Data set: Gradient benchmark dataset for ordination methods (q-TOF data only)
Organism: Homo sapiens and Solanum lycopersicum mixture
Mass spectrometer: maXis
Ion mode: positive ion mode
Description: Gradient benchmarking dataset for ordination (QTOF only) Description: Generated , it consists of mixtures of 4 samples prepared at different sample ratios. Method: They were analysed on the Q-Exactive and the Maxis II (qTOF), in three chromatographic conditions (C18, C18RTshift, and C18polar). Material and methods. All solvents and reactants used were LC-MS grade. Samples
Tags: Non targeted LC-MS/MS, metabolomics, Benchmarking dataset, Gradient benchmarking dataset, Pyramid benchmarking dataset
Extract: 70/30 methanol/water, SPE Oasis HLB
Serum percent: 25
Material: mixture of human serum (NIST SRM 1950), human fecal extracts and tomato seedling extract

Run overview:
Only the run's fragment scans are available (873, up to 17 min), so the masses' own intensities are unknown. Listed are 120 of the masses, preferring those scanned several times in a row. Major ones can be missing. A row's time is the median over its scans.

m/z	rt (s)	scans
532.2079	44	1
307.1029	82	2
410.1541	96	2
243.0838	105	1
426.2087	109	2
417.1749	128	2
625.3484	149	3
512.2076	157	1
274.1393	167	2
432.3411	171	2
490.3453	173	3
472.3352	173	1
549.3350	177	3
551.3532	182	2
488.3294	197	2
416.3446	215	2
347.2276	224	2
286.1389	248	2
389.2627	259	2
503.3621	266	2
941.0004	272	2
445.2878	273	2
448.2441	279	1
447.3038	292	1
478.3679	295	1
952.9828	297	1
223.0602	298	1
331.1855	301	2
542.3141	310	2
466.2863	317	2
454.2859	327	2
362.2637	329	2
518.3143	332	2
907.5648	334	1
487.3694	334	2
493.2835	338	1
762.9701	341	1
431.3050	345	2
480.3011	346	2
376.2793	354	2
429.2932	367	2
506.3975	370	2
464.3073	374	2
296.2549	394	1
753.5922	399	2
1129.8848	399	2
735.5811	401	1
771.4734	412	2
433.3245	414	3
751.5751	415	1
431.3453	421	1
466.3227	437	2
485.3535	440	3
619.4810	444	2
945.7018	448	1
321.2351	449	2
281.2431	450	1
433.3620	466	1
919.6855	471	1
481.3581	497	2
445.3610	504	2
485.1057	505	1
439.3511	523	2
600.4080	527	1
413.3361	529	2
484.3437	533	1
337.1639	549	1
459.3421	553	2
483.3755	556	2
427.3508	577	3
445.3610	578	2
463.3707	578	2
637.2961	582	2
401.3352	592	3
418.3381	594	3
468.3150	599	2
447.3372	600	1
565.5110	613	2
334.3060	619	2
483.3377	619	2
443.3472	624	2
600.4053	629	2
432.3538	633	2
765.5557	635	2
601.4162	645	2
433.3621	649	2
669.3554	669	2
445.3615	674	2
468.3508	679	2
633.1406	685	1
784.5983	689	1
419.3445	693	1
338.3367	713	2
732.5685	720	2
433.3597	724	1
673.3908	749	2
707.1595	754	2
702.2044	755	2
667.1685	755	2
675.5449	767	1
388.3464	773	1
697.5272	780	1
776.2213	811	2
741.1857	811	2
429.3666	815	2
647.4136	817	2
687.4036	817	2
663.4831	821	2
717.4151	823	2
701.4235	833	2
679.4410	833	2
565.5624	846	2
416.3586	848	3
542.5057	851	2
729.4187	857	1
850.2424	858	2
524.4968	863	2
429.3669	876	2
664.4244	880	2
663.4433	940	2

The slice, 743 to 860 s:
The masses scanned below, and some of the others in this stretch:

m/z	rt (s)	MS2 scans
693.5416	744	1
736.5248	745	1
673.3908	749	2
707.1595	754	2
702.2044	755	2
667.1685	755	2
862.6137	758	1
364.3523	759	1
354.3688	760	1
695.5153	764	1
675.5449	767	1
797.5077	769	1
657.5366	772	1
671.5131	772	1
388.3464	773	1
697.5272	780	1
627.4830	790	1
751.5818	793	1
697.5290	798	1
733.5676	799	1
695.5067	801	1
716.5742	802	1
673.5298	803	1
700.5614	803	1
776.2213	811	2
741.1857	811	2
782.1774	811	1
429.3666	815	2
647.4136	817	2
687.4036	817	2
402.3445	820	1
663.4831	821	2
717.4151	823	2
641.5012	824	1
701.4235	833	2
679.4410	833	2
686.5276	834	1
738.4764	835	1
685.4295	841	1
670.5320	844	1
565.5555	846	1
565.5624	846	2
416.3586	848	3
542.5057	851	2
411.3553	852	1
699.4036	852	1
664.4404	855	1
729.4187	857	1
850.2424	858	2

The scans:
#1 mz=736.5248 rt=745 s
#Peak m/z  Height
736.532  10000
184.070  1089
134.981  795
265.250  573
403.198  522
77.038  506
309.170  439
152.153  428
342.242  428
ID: Tentative composition C42H75NO7P+.

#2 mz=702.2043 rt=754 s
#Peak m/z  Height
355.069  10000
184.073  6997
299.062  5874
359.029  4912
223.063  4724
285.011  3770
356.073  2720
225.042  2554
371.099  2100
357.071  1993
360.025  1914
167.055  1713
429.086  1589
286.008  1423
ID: Reads as siloxane background ion. (p = 0.95)

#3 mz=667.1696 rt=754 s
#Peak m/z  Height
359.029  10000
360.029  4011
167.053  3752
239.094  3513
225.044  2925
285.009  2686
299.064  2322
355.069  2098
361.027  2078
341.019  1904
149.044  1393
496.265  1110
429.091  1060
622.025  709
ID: Reads as siloxane background ion. (p = 0.95)

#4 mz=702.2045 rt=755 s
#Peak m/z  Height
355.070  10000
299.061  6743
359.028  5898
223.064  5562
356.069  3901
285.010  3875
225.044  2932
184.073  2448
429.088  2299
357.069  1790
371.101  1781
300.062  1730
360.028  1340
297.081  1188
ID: Reads as siloxane background ion. (p = 0.95)

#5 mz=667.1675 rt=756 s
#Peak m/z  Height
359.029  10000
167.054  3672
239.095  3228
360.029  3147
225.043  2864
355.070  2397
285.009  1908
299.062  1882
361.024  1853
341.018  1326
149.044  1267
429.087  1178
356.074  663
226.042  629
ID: Reads as siloxane background ion. (p = 0.95)

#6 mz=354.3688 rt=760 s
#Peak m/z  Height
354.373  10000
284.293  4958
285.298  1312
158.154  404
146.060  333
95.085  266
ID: C23H48NO+; most likely C23H47NO as [M+H]+. No structure assigned. (p = 0.99). Likely class: Fatty Acyls.
Fragment ions:
- 95.085 = C7H11+
- 158.154 = C9H20NO+
- 284.293 = C18H38NO+ loss of C5H10
- 354.373 = C23H48NO+ (precursor)

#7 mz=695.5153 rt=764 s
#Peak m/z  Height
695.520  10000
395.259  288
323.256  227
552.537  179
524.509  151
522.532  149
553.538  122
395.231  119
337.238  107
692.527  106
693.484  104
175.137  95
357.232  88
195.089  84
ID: Tentative composition C42H72NaO6+. A better scan would help confirm this.

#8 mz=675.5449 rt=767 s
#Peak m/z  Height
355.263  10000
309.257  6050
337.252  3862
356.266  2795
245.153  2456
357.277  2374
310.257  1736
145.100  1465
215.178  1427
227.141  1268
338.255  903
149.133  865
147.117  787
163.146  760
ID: C42H73O6+; most likely C42H72O6 as [M+H]+. No structure assigned. The selected precursor is its M+2 isotope peak. (p = 0.72)

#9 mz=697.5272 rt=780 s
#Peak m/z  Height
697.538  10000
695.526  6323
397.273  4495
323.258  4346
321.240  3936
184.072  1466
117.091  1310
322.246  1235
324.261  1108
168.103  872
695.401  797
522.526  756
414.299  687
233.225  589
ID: Tentative composition C40H73O9+. Another ion of the same compound would help confirm this.

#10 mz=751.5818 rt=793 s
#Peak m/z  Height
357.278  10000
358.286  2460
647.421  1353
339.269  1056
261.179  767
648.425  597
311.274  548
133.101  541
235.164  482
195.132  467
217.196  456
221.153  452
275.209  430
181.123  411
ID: C48H79O6+; most likely C48H78O6 as [M+H]+. No structure assigned. (p = 0.77).
Candidates for C48H78O6 [M+H]+, with the chance of each:
- CC(CCC(=O)O)C1CCC2C3CCC4CC(OC(=O)CCC(C)C5CCC6C7CC(O)C8CC(O)CCC8(C)C7CCC56C)CCC4(C)C3CCC12C 12%
- CC(CCC(=O)OC1CCC2(C)C(CCC3C2CC(O)C2(C)C(C(C)CCC(=O)O)CCC32)C1)C1CCC2C3CCC4CC(O)CCC4(C)C3CCC12C 9%
- CC(CCC(=O)O)C1CCC2C3CCC4CC(OC(=O)CCC(C)C5CCC6C7CCC8CC(O)CCC8(C)C7CC(O)C56C)CCC4(C)C3CCC12C 8%
- CC(CCC(=O)OC1CCC2(C)C(C1)CC(O)C1C2CCC2(C)C(C(C)CCC(=O)O)CCC12)C1CCC2C3CCC4CC(O)CCC4(C)C3CCC12C (in silico) 6%
- CC(CCC(=O)O)C1CCC2C3CCC4CC(OC(=O)CCC(C)C5CCC6C7C(O)CC8CC(O)CCC8(C)C7CCC56C)CCC4(C)C3CCC12C 5%
- none of these 60%
Fragment ions:
- 133.101 = C10H13+
- 181.123 = C11H17O2+
- 217.196 = C16H25+
- 221.153 = C14H21O2+
- 311.274 = C23H35+
- 339.269 = C24H35O+
- 357.278 = C24H37O2+

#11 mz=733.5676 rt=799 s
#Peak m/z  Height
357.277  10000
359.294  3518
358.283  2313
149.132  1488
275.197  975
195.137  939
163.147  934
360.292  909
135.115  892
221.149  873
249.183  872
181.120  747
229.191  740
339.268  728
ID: Tentative composition C48H77O5+. (p = 0.69).
Candidates, with the chance of each:
- CCC=CCC=CCC=CCC=CCC=CCCCCCCCC(=O)OC1CCC2(C)C(CCC3C2CC(O)C2(C)C(C(C)CCC(=O)O)CCC32)C1 as [M+H]+ 9%
- CC(CCC(=O)O)C1CCC2C3CCC4CC(OC(=O)CCC(C)C5CCC6C7CCC8CC(O)CCC8(C)C7CC(O)C56C)CCC4(C)C3CCC12C as [M+H-H2O]+ 8%
- CC(CCC(=O)OC1CCC2(C)C(C1)CC(O)C1C2CCC2(C)C(C(C)CCC(=O)O)CCC12)C1CCC2C3C(O)CC4CCCCC4(C)C3CCC12C as [M+H-H2O]+ 5%
- CC(CCC(=O)OC1CCC2(C)C(CCC3C2CC(O)C2(C)C(C(C)CCC(=O)O)CCC32)C1)C1CCC2C3CCC4CC(O)CCC4(C)C3CCC12C as [M+H-H2O]+ 5%
- CC(CCC(=O)OC1CCC2(C)C(C1)CC(O)C1C2CCC2(C)C(C(C)CCC(=O)O)CCC12)C1CCC2C3CCC4CC(O)CCC4(C)C3CCC12C as [M+H-H2O]+ (in silico) 4%
- none of these 69%
Fragment ions:
- 149.132 = C11H17+
- 163.147 = C12H19+
- 181.120 = C11H17O2+
- 195.137 = C12H19O2+
- 249.183 = C16H25O2+
- 275.197 = C18H27O2+
- 339.268 = C24H35O+
- 357.277 = C24H37O2+
- 359.294 = C24H39O2+

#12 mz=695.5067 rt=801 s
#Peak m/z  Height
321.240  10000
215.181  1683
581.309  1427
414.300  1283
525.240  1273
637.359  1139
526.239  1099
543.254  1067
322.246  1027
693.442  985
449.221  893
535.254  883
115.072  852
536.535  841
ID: Tentative composition C40H71O9+. Another ion of the same compound would help confirm this. (p = 0.54).
Fragment ions:
- 215.181 = C16H23+
- 321.240 = C20H33O3+

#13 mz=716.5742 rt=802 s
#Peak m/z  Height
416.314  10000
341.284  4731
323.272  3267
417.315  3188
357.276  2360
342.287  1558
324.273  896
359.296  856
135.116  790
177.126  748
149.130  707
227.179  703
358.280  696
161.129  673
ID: C44H78NO6+; most likely C44H77NO6 as [M+H]+. No structure assigned. (p = 0.78).
Candidates for C44H77NO6 [M+H]+, with the chance of each:
- CCCCCCC(O)CCCCCCCCCCC(=O)OC1CCC2(C)C(CCC3C2CCC2(C)C(C(C)CCC(=O)NCC(=O)O)CCC32)C1 (in silico) 17%
- none of these 83%
Fragment ions:
- 135.116 = C10H15+
- 177.126 = C12H17O+
- 227.179 = C17H23+
- 323.272 = C24H35+
- 341.284 = C24H37O+
- 357.276 = C24H37O2+
- 359.296 = C24H39O2+
- 416.314 = C26H42NO3+

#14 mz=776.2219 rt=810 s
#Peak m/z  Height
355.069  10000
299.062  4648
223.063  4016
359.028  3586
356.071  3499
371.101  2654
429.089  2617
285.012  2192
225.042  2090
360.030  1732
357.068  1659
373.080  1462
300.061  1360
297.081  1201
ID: Reads as siloxane background ion. (p = 0.95)

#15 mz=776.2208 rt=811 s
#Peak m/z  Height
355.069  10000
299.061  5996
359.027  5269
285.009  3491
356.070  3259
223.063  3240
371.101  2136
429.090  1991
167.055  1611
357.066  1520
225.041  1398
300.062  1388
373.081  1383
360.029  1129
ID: Reads as siloxane background ion. (p = 0.95)

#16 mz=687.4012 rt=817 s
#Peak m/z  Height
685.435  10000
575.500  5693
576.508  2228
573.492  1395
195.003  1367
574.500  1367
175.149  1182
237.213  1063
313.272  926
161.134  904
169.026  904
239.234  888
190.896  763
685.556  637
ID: Tentative composition C44H56NaO5+. Another ion of the same compound would help confirm this.

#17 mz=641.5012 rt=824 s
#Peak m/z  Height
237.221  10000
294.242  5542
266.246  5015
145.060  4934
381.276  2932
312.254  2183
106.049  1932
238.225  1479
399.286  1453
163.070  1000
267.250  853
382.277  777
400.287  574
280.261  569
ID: C36H69N2O7+; most likely C36H68N2O7 as [M+H]+. No structure assigned. (p = 0.99). Likely class: Carboxylic acids and derivatives.
Candidates for C36H68N2O7 [M+H]+, with the chance of each:
- Topostin D (D640), CCCCCCCCCCCCCC(CC(=O)NCC(=O)NC(CO)C(=O)O)OC(=O)CCCCCCCCCCCC(C)C 21%
- CC(C)CCCCCCCCCCCC(=O)OC(CCCCCCCCCCC(C)C)CC(=O)NCC(=O)NC(CO)C(=O)O 20%
- NAGlySer 15:0/16:0, CCCCCCCCCCCCCCC(=O)OC(CCCCCCCC)CCCCCCC(=O)NCC(=O)NC(CO)C(=O)O 13%
- none of these 46%
Fragment ions:
- 106.049 = C3H8NO3+
- 145.060 = C5H9N2O3+
- 163.070 = C5H11N2O4+
- 237.221 = C16H29O+
- 266.246 = C17H32NO+
- 280.261 = C18H34NO+
- 294.242 = C18H32NO2+
- 312.254 = C18H34NO3+
- 381.276 = C21H37N2O4+
- 399.286 = C21H39N2O5+

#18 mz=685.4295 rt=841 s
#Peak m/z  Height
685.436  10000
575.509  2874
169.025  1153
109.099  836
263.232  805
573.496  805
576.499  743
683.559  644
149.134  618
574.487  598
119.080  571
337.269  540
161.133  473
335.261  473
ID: Tentative composition C42H63NaO4P+. Another ion of the same compound would help confirm this.

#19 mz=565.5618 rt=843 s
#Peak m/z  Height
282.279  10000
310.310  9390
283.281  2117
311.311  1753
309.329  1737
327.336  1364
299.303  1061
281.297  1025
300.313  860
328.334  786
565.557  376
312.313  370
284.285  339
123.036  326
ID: Tentative composition C36H73N2O2+. A better scan would help confirm this. (p = 0.61).
Candidates for C36H72N2O2 [M+H]+, with the chance of each:
- N-[2-(hexadecanoylamino)ethyl]octadecanamide, CCCCCCCCCCCCCCCCCC(=O)NCCNC(=O)CCCCCCCCCCCCCCC 39%
- none of these 61%
Fragment ions:
- 281.297 = C18H37N2+
- 282.279 = C18H36NO+
- 299.303 = C18H39N2O+
- 309.329 = C20H41N2+
- 310.310 = C20H40NO+
- 327.336 = C20H43N2O+

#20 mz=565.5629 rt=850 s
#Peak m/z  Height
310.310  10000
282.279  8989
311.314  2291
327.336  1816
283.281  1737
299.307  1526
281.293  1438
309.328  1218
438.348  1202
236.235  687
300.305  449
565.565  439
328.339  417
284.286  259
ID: [M+H]+ of C36H72N2O2; a weak lead is N-[2-(hexadecanoylamino)ethyl]octadecanamide, CCCCCCCCCCCCCCCCCC(=O)NCCNC(=O)CCCCCCCCCCCCCCC or something close to it. (p = 0.52). Likely class: Fatty Acyls.
Candidates for C36H72N2O2 [M+H]+, with the chance of each:
- N-[2-(hexadecanoylamino)ethyl]octadecanamide, CCCCCCCCCCCCCCCCCC(=O)NCCNC(=O)CCCCCCCCCCCCCCC 42%
- none of these 58%
Fragment ions:
- 236.235 = C16H30N+
- 281.293 = C18H37N2+
- 282.279 = C18H36NO+
- 299.307 = C18H39N2O+
- 309.328 = C20H41N2+
- 310.310 = C20H40NO+
- 327.336 = C20H43N2O+
- 565.565 = C36H73N2O2+ (precursor)

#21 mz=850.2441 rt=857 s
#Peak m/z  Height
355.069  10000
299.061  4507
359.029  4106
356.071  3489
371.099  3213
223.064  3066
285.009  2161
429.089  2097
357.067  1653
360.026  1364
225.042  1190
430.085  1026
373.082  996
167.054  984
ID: Reads as siloxane background ion. (p = 0.95)

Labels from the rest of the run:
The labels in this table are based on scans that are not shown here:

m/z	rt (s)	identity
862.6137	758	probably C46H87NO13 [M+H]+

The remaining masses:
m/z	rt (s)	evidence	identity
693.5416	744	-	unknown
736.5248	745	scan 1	tentatively C42H75NO7P+
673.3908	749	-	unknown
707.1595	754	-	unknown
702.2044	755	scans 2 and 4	probably a siloxane background ion
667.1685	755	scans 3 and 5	probably a siloxane background ion
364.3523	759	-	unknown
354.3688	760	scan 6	probably C23H47NO [M+H]+
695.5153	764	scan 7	tentatively C42H72NaO6+
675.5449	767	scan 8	perhaps an isotope peak of C42H73O6+
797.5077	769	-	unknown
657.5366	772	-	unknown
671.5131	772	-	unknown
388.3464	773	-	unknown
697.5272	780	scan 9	tentatively C40H73O9+
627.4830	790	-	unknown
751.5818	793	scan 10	probably C48H78O6 [M+H]+
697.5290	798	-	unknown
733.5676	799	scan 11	tentatively C48H77O5+
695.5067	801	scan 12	tentatively C40H71O9+
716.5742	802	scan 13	probably C44H77NO6 [M+H]+
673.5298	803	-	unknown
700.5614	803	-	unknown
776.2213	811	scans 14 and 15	probably a siloxane background ion
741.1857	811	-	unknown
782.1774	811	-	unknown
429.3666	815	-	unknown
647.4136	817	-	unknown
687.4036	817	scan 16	tentatively C44H56NaO5+
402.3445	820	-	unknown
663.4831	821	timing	probably [M+Na]+ of the molecule that gives 641.5012 (C36H68N2O7)
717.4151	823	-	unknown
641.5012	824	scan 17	probably C36H68N2O7 [M+H]+
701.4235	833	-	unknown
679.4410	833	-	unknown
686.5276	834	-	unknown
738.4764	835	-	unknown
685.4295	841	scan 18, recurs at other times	tentatively C42H63NaO4P+ (perhaps background, or a peak's tail)
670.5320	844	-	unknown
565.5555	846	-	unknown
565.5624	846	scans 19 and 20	tentatively N-[2-(hexadecanoylamino)ethyl]octadecanamide or an isomer, C36H72N2O2 [M+H]+, usually a lab contaminant
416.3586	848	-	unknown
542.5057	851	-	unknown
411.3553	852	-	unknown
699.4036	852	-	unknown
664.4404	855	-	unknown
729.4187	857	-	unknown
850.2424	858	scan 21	probably a siloxane background ion

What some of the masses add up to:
- At 824 s, 2 masses probably come from one molecule, C36H68N2O7: 641.5012 [M+H]+ and 663.4831 [M+Na]+.